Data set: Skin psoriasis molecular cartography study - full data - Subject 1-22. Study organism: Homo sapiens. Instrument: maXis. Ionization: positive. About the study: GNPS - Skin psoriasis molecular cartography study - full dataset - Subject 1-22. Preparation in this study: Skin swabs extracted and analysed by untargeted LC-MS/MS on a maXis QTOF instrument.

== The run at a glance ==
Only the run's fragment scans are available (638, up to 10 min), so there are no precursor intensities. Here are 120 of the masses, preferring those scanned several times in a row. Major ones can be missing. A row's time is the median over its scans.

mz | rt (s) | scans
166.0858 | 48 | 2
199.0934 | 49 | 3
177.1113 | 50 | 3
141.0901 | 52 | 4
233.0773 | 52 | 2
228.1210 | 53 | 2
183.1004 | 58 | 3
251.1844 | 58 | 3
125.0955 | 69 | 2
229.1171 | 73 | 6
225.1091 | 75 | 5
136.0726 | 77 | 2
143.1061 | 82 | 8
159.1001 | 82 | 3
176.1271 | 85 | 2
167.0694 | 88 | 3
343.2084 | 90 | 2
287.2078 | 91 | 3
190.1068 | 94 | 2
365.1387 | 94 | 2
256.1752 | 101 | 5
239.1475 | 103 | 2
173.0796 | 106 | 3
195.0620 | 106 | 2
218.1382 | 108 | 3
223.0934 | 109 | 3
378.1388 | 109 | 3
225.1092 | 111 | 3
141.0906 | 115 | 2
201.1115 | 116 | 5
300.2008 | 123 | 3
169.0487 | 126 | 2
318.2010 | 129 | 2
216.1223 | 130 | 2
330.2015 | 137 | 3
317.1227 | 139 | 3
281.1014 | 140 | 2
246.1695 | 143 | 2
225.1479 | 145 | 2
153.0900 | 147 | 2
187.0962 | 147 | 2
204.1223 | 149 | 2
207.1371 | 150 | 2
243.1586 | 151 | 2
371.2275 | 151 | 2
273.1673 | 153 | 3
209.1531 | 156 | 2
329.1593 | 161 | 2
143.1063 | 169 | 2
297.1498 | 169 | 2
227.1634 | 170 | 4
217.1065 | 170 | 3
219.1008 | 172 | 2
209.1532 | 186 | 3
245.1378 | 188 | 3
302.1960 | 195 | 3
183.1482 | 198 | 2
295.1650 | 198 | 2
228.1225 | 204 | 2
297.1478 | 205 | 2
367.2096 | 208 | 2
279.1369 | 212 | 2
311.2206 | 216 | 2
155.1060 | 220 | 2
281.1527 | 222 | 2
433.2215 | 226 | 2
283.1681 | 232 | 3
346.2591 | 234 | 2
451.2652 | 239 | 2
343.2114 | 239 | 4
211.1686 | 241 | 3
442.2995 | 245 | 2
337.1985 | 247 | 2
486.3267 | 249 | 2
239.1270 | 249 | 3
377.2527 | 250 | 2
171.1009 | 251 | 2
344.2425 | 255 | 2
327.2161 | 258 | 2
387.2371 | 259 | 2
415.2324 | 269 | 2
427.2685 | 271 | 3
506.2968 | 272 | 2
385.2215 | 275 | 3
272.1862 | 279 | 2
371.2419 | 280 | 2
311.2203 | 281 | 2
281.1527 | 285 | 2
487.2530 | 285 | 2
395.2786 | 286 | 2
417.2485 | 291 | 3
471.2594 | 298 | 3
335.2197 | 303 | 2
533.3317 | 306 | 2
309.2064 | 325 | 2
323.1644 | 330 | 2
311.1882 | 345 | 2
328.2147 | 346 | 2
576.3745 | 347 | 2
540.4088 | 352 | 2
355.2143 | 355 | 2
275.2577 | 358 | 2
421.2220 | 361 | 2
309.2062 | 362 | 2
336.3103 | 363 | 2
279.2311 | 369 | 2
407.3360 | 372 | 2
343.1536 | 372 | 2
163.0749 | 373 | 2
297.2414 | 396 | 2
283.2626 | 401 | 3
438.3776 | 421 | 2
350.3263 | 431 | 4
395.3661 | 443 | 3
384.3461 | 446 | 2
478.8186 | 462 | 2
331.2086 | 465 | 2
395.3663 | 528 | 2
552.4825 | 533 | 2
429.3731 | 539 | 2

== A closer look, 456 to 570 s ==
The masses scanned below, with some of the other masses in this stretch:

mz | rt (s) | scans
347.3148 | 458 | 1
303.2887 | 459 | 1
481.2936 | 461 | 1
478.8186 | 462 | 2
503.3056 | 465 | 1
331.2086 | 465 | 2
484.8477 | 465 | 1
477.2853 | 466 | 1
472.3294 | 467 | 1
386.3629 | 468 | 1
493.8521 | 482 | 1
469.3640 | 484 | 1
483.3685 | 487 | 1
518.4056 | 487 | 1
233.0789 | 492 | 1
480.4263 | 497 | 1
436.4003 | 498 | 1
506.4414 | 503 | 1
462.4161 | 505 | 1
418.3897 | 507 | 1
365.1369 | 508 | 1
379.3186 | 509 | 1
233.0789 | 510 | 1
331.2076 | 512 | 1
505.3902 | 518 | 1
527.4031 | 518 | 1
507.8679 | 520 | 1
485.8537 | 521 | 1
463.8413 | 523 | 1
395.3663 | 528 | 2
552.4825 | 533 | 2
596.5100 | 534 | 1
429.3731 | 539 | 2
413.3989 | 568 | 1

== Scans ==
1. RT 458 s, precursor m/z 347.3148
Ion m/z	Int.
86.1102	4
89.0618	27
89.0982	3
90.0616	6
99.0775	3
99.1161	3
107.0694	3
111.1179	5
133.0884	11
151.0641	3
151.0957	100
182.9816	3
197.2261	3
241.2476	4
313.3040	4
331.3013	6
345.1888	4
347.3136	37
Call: [M+H]+ of C20H42O4; a weak lead is 2-[2-(2-tetradecoxyethoxy)ethoxy]ethanol, CCCCCCCCCCCCCCOCCOCCOCCO or something close to it. A better scan would help confirm this.
Peak formulas, by exact mass:
- 151.0957 = C6H15O4+
- 347.3136 = precursor

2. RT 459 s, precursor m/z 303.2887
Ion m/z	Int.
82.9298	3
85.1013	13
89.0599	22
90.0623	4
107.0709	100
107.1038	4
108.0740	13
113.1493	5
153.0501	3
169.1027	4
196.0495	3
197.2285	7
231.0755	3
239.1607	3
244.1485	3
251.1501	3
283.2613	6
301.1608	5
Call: C18H39O3+; most likely C18H38O3 as [M+H]+. No structure assigned. A better scan would help confirm this.
Chance of each structure for C18H38O3 [M+H]+:
- 2-(2-tetradecoxyethoxy)ethanol, CCCCCCCCCCCCCCOCCOCCO: 0.41
- not listed: 0.59
Peak formulas, by exact mass:
- 85.1013 = C6H13+
- 107.0709 = C4H11O3+

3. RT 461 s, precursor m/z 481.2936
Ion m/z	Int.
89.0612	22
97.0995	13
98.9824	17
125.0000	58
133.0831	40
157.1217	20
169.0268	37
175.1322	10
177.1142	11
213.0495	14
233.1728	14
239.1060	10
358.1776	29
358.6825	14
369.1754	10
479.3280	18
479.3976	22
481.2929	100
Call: Small ions: 97.0995 C7H13+.

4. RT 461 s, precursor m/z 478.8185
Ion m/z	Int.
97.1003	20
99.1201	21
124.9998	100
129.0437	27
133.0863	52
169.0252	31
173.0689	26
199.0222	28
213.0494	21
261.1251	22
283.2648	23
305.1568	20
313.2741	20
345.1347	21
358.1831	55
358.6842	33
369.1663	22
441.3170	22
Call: Small ions: 129.0437 C8H5N2+, 97.1003 C7H13+.

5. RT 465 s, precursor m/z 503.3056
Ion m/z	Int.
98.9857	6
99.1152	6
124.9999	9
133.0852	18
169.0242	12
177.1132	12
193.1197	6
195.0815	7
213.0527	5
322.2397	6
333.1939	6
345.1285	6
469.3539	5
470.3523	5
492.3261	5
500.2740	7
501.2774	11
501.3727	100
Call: Tentative composition C22H47O12+. A better scan would help confirm this. Some main peaks are unassigned, so the spectrum may be mixed.

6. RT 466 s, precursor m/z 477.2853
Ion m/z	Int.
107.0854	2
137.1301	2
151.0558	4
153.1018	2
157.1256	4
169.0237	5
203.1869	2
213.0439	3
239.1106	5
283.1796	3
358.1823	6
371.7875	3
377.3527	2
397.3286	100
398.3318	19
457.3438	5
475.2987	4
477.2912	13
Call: Tentative composition C22H46NaO7S+. Likely class: Organic sulfuric acids and derivatives.
Chance of each structure for C22H46O7S [M+Na]+:
- 2-[2-(2-hexadecoxyethoxy)ethoxy]ethyl hydrogen sulfate, CCCCCCCCCCCCCCCCOCCOCCOCCOS(=O)(=O)O: 0.38
- not listed: 0.62
Peak formulas, by exact mass:
- 397.3286 = C22H46NaO4+

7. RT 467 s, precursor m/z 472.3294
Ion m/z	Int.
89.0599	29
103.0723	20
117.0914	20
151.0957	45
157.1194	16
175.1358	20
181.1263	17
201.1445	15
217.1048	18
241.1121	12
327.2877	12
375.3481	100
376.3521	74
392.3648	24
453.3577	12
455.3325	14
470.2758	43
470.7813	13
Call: Small ions: 117.0914 C6H13O2+, 89.0599 C4H9O2+. Commonly read as 89.0599 (polyethylene glycol unit), though other structures fit.

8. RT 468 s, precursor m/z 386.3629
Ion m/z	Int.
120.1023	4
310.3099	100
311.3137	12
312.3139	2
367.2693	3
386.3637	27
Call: C23H48NO3+; most likely C23H47NO3 as [M+H]+. No structure assigned. Likely class: Fatty Acyls.
Chance of each structure for C23H47NO3 [M+H]+:
- N-[2-(2-methoxyethoxy)ethyl]octadecanamide, CCCCCCCCCCCCCCCCCC(=O)NCCOCCOC: 0.25
- not listed: 0.75
Peak formulas, by exact mass:
- 120.1023 = C5H14NO2+
- 310.3099 = C20H40NO+
- 386.3637 = precursor

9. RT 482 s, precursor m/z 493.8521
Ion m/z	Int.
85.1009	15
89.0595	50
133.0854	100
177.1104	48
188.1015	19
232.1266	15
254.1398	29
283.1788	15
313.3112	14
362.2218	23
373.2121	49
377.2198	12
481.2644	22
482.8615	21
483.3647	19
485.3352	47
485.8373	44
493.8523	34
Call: Small ions: 89.0595 C4H9O2+, 85.1009 C6H13+. Commonly read as 89.0595 (polyethylene glycol unit), though other structures fit.

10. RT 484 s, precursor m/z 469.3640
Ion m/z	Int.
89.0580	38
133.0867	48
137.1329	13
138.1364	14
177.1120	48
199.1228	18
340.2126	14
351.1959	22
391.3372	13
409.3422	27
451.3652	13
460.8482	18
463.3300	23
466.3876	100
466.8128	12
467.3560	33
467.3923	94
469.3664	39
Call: Tentative composition C31H49O3+. A better scan would help confirm this. Some main peaks are unassigned, so the spectrum may be mixed.

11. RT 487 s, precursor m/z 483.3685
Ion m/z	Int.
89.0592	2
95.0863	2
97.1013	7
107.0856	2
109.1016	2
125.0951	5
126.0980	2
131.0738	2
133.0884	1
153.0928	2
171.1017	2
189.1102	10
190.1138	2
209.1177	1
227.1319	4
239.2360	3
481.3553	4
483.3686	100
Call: The ion is C28H51O6+. Possibly formed in the source.
Peak formulas, by exact mass:
- 95.0863 = C7H11+
- 97.1013 = C7H13+
- 107.0856 = C8H11+
- 109.1016 = C8H13+
- 125.0951 = C8H13O+
- 171.1017 = C9H15O3+
- 189.1102 = C9H17O4+
- 209.1177 = C12H17O3+
- 239.2360 = C16H31O+
- 483.3686 = precursor

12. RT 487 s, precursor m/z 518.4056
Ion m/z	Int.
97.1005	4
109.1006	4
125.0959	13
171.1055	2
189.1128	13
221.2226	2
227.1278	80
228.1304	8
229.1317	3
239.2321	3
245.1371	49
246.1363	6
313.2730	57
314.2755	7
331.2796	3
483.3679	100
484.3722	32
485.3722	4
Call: Tentative composition C28H56NO7+.
Peak formulas, by exact mass:
- 97.1005 = C7H13+
- 125.0959 = C8H13O+
- 189.1128 = C12H15NO+•
- 227.1278 = C12H19O4+
- 245.1371 = C12H21O5+
- 313.2730 = C19H37O3+
- 483.3679 = C28H51O6+

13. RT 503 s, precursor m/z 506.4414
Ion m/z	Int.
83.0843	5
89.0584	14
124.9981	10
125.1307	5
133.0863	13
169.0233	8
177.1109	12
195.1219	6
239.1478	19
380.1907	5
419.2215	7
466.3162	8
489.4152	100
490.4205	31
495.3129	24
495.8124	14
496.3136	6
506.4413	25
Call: C28H60NO6+; most likely C28H56O6 as [M+NH4]+. No structure assigned. A better scan would help confirm this.
Chance of each structure for C28H56O6 [M+NH4]+:
- CCCCCCCCC=CCCCCCCCCOCCOCCOCCOCCOCCO: 0.41
- not listed: 0.59
Peak formulas, by exact mass:
- 83.0843 = C6H11+
- 125.1307 = C9H17+
- 195.1219 = C8H19O5+
- 239.1478 = C10H23O6+
- 489.4152 = C28H57O6+
- 506.4413 = precursor

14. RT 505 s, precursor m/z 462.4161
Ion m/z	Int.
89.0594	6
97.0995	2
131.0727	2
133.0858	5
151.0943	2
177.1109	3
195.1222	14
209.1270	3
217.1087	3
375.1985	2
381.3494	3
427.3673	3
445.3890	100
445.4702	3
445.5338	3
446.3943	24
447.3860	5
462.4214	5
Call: [M+NH4]+ of C26H52O5; a weak lead is 2-[2-[2-(2-octadec-9-enoxyethoxy)ethoxy]ethoxy]ethanol, CCCCCCCCC=CCCCCCCCCOCCOCCOCCOCCO or something close to it. Likely class: Organooxygen compounds.
Peak formulas, by exact mass:
- 195.1222 = C8H19O5+
- 445.3890 = C26H53O5+

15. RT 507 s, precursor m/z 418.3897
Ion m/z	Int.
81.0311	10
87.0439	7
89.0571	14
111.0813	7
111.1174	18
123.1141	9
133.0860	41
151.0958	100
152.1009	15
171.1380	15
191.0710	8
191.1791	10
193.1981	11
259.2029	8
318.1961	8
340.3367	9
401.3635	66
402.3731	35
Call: [M+NH4]+ of C24H48O4; probably 2-[2-[2-[(Z)-octadec-9-enoxy]ethoxy]ethoxy]ethanol, CCCCCCCCC=CCCCCCCCCOCCOCCOCCO or a near isomer.
Peak formulas, by exact mass:
- 87.0439 = C4H7O2+
- 111.1174 = C8H15+
- 151.0958 = C6H15O4+
- 171.1380 = C10H19O2+
- 191.1791 = C14H23+
- 401.3635 = C24H49O4+

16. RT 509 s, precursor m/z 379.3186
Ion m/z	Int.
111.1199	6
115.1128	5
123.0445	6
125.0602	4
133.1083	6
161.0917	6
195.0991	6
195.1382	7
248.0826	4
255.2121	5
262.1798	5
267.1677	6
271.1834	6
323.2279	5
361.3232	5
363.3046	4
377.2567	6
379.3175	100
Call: Small ions: 125.0602 C7H9O2+, 123.0445 C7H7O2+.

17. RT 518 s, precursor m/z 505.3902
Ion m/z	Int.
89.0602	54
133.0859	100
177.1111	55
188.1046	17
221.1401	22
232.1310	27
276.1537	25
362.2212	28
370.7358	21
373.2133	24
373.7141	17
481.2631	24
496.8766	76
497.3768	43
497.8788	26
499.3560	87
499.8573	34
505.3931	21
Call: Small ions: 133.0859 C6H13O3+, 89.0602 C4H9O2+. Commonly read as 133.0859 (polyethylene glycol unit), 89.0602 (polyethylene glycol unit), though other structures fit.

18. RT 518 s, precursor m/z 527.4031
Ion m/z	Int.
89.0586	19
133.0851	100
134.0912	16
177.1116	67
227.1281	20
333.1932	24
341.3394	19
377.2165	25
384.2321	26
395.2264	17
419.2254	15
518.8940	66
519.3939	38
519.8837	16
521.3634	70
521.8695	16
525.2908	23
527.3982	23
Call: Small ions: 89.0586 C4H9O2+. Commonly read as 89.0586 (polyethylene glycol unit), though other structures fit.

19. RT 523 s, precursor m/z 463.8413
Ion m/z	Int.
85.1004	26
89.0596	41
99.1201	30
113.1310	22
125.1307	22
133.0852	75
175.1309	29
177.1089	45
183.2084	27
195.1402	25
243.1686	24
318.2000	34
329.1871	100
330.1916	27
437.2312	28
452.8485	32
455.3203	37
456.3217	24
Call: Small ions: 125.1307 C9H17+, 113.1310 C8H17+, 89.0596 C4H9O2+, 85.1004 C6H13+. Commonly read as 89.0596 (polyethylene glycol unit), though other structures fit.

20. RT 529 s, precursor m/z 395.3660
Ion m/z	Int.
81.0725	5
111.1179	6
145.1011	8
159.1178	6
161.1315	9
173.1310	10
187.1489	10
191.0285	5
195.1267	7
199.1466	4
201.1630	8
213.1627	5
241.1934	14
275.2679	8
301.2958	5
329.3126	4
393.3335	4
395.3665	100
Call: The ion is C29H47+.

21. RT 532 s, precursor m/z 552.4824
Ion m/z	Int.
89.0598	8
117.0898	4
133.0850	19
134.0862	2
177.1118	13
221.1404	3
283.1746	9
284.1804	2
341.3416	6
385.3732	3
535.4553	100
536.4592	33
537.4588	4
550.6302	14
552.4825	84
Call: C30H66NO7+; most likely C30H62O7 as [M+NH4]+. No structure assigned. Likely class: Organooxygen compounds.
Chance of each structure for C30H62O7 [M+NH4]+:
- CCCCCCCCCCCCCCCCCCOCCOCCOCCOCCOCCOCCO: 0.49
- not listed: 0.51
Peak formulas, by exact mass:
- 283.1746 = C12H27O7+
- 535.4553 = C30H63O7+
- 552.4825 = precursor

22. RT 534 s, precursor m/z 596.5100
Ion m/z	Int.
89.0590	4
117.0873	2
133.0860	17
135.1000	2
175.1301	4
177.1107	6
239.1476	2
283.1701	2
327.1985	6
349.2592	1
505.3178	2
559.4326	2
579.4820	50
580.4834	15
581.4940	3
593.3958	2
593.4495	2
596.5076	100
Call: [M+NH4]+ of C32H66O8; a weak lead is CCCCCCCCCCCCCCCCCCOCCOCCOCCOCCOCCOCCOCCO or something close to it. Likely class: Organooxygen compounds.
Chance of each structure for C32H66O8 [M+NH4]+:
- CCCCCCCCCCCCCCCCCCOCCOCCOCCOCCOCCOCCOCCO: 0.42
- not listed: 0.58
Peak formulas, by exact mass:
- 239.1476 = C10H23O6+
- 327.1985 = C14H31O8+
- 579.4820 = C32H67O8+
- 596.5076 = precursor

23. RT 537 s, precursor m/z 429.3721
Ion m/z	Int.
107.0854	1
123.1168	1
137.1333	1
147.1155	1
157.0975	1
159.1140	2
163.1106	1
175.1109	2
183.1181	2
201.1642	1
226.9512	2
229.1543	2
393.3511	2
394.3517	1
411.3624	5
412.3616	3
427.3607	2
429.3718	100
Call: The ion is C29H49O2+.

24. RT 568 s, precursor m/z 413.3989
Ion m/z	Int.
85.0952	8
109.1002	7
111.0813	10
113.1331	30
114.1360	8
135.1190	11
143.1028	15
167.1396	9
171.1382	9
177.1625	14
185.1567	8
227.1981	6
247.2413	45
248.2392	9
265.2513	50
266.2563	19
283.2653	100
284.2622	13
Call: Small ions: 171.1382 C10H19O2+, 113.1331 C8H17+, 109.1002 C8H13+.

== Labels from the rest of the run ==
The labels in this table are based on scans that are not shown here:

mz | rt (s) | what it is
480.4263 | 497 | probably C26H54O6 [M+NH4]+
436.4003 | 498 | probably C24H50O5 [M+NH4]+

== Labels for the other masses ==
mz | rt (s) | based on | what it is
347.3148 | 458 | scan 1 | tentatively 2-[2-(2-tetradecoxyethoxy)ethoxy]ethanol or an isomer, C20H42O4 [M+H]+, usually a lab contaminant
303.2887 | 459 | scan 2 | probably C18H38O3 [M+H]+
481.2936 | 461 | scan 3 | not assigned
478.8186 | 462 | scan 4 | not assigned
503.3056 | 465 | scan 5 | tentatively C22H47O12+ (the spectrum may be mixed)
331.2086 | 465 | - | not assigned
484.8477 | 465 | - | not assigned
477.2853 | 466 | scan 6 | tentatively C22H46NaO7S+
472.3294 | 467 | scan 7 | not assigned
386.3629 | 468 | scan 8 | probably C23H47NO3 [M+H]+
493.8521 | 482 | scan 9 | not assigned
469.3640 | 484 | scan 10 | tentatively C31H49O3+ (the spectrum may be mixed)
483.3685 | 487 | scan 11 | probably C28H51O6+
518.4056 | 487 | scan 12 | tentatively C28H56NO7+
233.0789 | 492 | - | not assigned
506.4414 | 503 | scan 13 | probably C28H56O6 [M+NH4]+
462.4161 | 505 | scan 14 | tentatively 2-[2-[2-(2-octadec-9-enoxyethoxy)ethoxy]ethoxy]ethanol or an isomer, C26H52O5 [M+NH4]+, usually a lab contaminant
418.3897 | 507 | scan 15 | likely 2-[2-[2-[(Z)-octadec-9-enoxy]ethoxy]ethoxy]ethanol or an isomer, C24H48O4 [M+NH4]+, usually a lab contaminant
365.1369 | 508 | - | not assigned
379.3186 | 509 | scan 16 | not assigned
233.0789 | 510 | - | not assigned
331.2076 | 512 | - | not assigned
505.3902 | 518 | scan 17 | not assigned
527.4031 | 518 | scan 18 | not assigned
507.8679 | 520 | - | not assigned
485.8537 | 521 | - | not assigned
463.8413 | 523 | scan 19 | not assigned
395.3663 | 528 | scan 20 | probably C29H47+
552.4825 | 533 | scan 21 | probably C30H62O7 [M+NH4]+
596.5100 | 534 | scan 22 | tentatively CCCCCCCCCCCCCCCCCCOCCOCCOCCOCCOCCOCCOCCO or an isomer, C32H66O8 [M+NH4]+, usually a lab contaminant
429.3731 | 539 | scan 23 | probably C29H49O2+
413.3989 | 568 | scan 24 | not assigned